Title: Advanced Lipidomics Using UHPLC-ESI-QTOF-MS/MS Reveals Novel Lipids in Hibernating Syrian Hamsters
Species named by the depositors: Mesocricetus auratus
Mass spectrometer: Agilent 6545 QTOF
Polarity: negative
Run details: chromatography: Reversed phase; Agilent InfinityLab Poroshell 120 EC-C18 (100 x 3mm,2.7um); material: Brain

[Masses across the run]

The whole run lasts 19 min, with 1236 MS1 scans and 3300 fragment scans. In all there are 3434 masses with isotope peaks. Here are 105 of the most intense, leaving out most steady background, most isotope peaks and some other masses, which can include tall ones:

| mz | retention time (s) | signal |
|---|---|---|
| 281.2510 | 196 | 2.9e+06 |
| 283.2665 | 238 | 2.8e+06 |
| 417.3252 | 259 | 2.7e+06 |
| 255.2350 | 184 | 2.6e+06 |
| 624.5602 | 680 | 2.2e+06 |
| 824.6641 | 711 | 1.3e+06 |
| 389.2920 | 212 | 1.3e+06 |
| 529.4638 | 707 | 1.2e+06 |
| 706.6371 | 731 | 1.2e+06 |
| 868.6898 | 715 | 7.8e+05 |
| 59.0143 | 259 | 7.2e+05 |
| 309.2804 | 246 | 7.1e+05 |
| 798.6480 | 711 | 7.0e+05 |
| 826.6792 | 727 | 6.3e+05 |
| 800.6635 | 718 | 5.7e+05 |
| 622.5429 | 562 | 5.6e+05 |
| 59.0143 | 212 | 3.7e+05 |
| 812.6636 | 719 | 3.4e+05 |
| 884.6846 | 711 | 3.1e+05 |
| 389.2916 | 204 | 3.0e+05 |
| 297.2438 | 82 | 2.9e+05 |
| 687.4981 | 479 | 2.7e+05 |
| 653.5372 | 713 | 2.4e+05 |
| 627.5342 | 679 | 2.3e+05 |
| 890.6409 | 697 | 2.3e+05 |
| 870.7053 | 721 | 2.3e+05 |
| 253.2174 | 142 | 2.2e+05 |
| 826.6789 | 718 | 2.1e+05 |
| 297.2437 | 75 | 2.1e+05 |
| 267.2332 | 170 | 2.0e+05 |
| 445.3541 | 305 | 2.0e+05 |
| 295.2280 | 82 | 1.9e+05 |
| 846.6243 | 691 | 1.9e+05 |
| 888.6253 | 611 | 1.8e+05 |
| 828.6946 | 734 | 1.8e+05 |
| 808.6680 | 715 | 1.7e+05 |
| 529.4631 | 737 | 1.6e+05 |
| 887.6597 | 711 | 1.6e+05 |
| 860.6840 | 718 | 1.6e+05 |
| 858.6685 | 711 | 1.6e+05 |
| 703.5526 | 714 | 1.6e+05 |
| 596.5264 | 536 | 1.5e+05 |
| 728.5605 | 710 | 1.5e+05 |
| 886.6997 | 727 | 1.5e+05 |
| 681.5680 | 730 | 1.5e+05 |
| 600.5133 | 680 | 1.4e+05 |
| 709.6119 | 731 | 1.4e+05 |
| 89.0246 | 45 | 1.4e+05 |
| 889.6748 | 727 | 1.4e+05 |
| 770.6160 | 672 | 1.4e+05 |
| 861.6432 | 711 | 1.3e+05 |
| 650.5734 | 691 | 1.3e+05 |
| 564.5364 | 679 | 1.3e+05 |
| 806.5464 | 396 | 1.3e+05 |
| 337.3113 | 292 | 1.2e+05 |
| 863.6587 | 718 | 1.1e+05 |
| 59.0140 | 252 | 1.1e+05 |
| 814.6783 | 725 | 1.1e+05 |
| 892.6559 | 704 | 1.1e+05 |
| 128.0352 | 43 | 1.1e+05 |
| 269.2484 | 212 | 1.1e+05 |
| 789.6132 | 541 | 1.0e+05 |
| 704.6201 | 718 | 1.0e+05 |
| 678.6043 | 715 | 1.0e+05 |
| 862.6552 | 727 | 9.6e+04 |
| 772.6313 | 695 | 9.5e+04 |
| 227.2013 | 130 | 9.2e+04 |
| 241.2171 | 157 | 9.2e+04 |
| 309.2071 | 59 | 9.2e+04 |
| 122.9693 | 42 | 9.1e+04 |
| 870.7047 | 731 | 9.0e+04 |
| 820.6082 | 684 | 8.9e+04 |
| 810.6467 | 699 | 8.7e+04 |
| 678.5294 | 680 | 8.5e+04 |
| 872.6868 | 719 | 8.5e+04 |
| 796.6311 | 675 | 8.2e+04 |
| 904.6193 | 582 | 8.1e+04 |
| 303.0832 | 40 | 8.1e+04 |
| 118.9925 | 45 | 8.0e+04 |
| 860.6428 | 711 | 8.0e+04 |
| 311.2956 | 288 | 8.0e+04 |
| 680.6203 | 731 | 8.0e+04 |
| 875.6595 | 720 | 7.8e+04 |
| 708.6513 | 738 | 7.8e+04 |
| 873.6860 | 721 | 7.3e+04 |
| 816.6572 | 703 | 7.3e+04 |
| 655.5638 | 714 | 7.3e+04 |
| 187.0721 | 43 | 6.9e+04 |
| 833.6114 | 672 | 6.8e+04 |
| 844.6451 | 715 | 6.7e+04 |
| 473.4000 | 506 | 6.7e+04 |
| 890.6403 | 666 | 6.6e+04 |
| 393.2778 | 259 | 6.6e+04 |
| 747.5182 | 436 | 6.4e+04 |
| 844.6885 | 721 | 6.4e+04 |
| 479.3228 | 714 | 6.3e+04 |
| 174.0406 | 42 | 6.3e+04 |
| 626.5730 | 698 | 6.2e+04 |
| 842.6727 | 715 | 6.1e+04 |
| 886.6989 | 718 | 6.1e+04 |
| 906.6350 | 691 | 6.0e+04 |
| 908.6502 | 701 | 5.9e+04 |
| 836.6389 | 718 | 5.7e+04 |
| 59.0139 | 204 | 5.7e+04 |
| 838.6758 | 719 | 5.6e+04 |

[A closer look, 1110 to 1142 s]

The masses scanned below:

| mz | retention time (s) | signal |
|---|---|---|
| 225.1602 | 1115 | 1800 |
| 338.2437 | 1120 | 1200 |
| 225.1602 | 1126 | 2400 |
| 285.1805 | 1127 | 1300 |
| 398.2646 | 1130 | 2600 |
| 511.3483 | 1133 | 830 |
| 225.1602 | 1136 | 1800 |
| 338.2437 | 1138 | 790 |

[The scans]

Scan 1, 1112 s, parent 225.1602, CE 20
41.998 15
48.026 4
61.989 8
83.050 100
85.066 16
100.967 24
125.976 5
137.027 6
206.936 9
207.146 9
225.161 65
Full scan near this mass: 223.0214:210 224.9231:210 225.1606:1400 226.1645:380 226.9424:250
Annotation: The ion is C12H21N2O2-. A better scan would help confirm this. (p = 0.93).
Assigned peaks: 225.161: C12H21N2O2- precursor | 85.066: C5H9O- (C7H12N2O lost) | 83.050: C5H7O- (C7H14N2O lost) | 41.998: CNO- (C11H21NO lost)

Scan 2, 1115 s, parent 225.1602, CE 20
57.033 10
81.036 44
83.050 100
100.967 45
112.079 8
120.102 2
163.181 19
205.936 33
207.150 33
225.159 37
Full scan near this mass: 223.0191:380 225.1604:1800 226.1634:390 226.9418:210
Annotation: The ion is C12H21N2O2-. A better scan would help confirm this.

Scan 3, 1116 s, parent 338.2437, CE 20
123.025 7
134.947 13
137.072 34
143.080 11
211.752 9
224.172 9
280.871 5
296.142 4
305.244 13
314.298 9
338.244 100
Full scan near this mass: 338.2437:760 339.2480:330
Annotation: Tentative composition C18H32N3O3-. Another ion of the same compound would help confirm this.

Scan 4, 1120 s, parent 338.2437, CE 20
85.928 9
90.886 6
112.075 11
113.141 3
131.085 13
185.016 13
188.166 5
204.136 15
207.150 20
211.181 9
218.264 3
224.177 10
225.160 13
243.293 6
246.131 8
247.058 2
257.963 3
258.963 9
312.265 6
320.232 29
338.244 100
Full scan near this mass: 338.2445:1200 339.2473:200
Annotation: Tentative composition C18H32N3O3-.

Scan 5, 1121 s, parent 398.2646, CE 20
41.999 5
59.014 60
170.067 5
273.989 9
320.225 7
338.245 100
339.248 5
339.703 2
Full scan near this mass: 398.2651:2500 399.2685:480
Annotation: Tentative composition C20H36N3O5-. A better scan would help confirm this. (p = 0.88).
Assigned peaks: 338.245: C18H32N3O3- (C2H4O2 lost) | 59.014: C2H3O2- | 41.999: CNO-

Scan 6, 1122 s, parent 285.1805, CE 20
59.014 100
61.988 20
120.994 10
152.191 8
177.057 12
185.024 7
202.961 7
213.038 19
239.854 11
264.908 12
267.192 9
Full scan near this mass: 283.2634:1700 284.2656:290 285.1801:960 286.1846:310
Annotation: Candidate ion formulas, none certain: C14H25N2O4-, score 0.27. Low-mass fragments fit 59.014 C2H3O2-.

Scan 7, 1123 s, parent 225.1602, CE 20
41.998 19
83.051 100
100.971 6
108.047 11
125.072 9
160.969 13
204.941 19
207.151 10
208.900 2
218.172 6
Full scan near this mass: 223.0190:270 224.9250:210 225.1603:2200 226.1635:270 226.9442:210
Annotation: Ion C12H21N2O2-, likely [M-H]- of C12H22N2O2; structure open. (p = 0.82).
Possible structures for C12H22N2O2 [M-H]- (probability): 1,8-diazacyclotetradecane-2,7-dione, O=C1CCCCC(=O)NCCCCCCN1: 35% | N'-hex-5-enylhexanediamide, C=CCCCCNC(=O)CCCCC(N)=O: 16% | none of these: 49%
Assigned peaks: 207.151: C12H19N2O- (H2O lost) | 125.072: C6H9N2O- (C6H12O lost) | 83.051: C5H7O- (C7H14N2O lost) | 41.998: CNO- (C11H21NO lost)

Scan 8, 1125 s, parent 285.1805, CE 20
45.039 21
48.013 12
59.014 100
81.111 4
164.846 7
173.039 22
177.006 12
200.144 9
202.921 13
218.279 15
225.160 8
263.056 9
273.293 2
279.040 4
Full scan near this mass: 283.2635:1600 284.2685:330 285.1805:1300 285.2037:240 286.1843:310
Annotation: Candidate ion formulas, none certain: C14H25N2O4-, score 0.17. Low-mass fragments fit 59.014 C2H3O2-.

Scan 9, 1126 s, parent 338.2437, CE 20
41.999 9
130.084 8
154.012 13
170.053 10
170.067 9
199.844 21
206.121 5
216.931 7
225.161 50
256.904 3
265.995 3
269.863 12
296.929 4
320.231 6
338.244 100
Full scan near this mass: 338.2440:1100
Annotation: Tentative composition C18H32N3O3-.

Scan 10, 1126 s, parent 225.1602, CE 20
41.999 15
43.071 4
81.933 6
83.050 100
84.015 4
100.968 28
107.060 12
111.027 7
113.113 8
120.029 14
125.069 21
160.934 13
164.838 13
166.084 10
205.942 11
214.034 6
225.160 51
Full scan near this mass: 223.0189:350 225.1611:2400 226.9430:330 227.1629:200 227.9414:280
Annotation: Tentative composition C12H21N2O2-.

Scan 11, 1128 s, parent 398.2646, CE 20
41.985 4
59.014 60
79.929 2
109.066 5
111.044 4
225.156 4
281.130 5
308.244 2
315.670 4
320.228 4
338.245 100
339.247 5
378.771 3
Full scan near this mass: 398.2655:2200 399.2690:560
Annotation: Candidate ion formulas, none certain: C20H36N3O5-, score 0.38. Mass differences fit C2H4O2 to 338.245. Low-mass fragments fit 59.014 C2H3O2-.

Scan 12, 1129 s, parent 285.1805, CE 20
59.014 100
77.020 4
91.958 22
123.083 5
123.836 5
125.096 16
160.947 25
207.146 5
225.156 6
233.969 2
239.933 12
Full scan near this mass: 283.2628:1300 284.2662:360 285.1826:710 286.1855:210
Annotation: Candidate ion formulas, none certain: C14H25N2O4-, score 0.24. Low-mass fragments fit 59.014 C2H3O2-.

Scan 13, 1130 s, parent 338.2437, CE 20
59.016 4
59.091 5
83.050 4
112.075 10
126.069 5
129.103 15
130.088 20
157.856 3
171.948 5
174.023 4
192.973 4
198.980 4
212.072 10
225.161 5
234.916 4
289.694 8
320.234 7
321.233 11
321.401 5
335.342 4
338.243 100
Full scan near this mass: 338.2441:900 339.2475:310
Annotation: Tentative composition C18H32N3O3-.

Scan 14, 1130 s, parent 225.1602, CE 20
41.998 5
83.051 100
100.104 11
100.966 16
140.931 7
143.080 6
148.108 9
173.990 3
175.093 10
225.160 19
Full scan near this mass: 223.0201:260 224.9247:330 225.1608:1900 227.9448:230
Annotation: Tentative composition C12H21N2O2-. (p = 0.73).
Assigned peaks: 225.160: C12H21N2O2- precursor | 83.051: C5H7O- (C7H14N2O lost) | 41.998: CNO- (C11H21NO lost)

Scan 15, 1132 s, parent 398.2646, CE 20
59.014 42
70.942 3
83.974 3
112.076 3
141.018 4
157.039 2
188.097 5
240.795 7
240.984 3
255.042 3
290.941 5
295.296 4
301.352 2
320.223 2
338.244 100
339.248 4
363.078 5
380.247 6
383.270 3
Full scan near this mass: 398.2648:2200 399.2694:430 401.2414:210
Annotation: Tentative composition C20H36N3O5-. A better scan would help confirm this. (p = 0.88).
Assigned peaks: 338.244: C18H32N3O3- (C2H4O2 lost) | 59.014: C2H3O2-

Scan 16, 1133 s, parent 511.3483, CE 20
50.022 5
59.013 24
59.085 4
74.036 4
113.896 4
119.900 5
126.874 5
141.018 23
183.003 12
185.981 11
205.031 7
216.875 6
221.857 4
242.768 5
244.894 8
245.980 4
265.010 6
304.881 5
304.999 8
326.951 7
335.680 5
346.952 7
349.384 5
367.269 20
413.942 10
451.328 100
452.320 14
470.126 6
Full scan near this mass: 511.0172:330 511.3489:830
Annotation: Mass differences fit C2H4O2 to 451.328. Low-mass fragments fit 59.013 C2H3O2-.

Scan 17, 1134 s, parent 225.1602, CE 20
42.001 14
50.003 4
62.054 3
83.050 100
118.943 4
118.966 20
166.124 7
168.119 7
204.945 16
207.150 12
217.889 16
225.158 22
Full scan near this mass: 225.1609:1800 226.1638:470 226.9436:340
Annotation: Tentative composition C12H21N2O2-. A better scan would help confirm this. (p = 0.76).
Assigned peaks: 225.158: C12H21N2O2- precursor | 207.150: C12H19N2O- (H2O lost) | 166.124: C10H16NO- (C2H5NO lost) | 83.050: C5H7O- (C7H14N2O lost) | 50.003: C3N- (C9H21NO2 lost)

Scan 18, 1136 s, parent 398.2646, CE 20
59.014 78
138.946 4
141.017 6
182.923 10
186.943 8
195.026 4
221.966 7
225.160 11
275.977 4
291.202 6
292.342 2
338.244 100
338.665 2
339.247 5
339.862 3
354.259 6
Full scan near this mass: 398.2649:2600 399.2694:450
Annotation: Candidate ion formulas, none certain: C20H36N3O5-, score 0.36. Mass differences fit C2H4O2 to 338.244. Low-mass fragments fit 59.014 C2H3O2-.

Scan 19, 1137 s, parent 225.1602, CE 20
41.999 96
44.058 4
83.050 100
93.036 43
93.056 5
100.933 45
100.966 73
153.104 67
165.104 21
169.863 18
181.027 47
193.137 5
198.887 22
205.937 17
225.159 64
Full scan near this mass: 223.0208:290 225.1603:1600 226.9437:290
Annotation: Tentative composition C12H21N2O2-.

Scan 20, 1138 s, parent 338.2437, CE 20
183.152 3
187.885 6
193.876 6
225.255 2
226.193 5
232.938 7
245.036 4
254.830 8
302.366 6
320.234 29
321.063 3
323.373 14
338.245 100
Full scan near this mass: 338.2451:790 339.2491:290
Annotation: Tentative composition C18H32N3O3-.

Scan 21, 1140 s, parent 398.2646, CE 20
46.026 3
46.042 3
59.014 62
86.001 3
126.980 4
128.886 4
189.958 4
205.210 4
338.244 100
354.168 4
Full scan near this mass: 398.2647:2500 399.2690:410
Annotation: Tentative composition C20H36N3O5-. (p = 0.57).
Assigned peaks: 338.244: C18H32N3O3- (C2H4O2 lost) | 59.014: C2H3O2-

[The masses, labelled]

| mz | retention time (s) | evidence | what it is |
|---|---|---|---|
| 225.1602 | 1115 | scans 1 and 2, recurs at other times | probably C12H21N2O2- (perhaps background, or a peak's tail) |
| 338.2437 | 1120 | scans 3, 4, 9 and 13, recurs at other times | tentatively C18H32N3O3- (perhaps background, or a peak's tail) |
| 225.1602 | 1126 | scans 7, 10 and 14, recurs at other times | probably C12H22N2O2 [M-H]- (perhaps background, or a peak's tail) |
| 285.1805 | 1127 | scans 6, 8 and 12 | unlabelled |
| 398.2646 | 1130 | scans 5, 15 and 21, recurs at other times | tentatively C20H36N3O5- (perhaps background, or a peak's tail) |
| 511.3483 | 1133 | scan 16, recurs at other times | unlabelled (perhaps background, or a peak's tail) |
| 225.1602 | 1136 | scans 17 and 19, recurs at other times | tentatively C12H21N2O2- (perhaps background, or a peak's tail) |
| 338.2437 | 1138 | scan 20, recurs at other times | tentatively C18H32N3O3- (perhaps background, or a peak's tail) |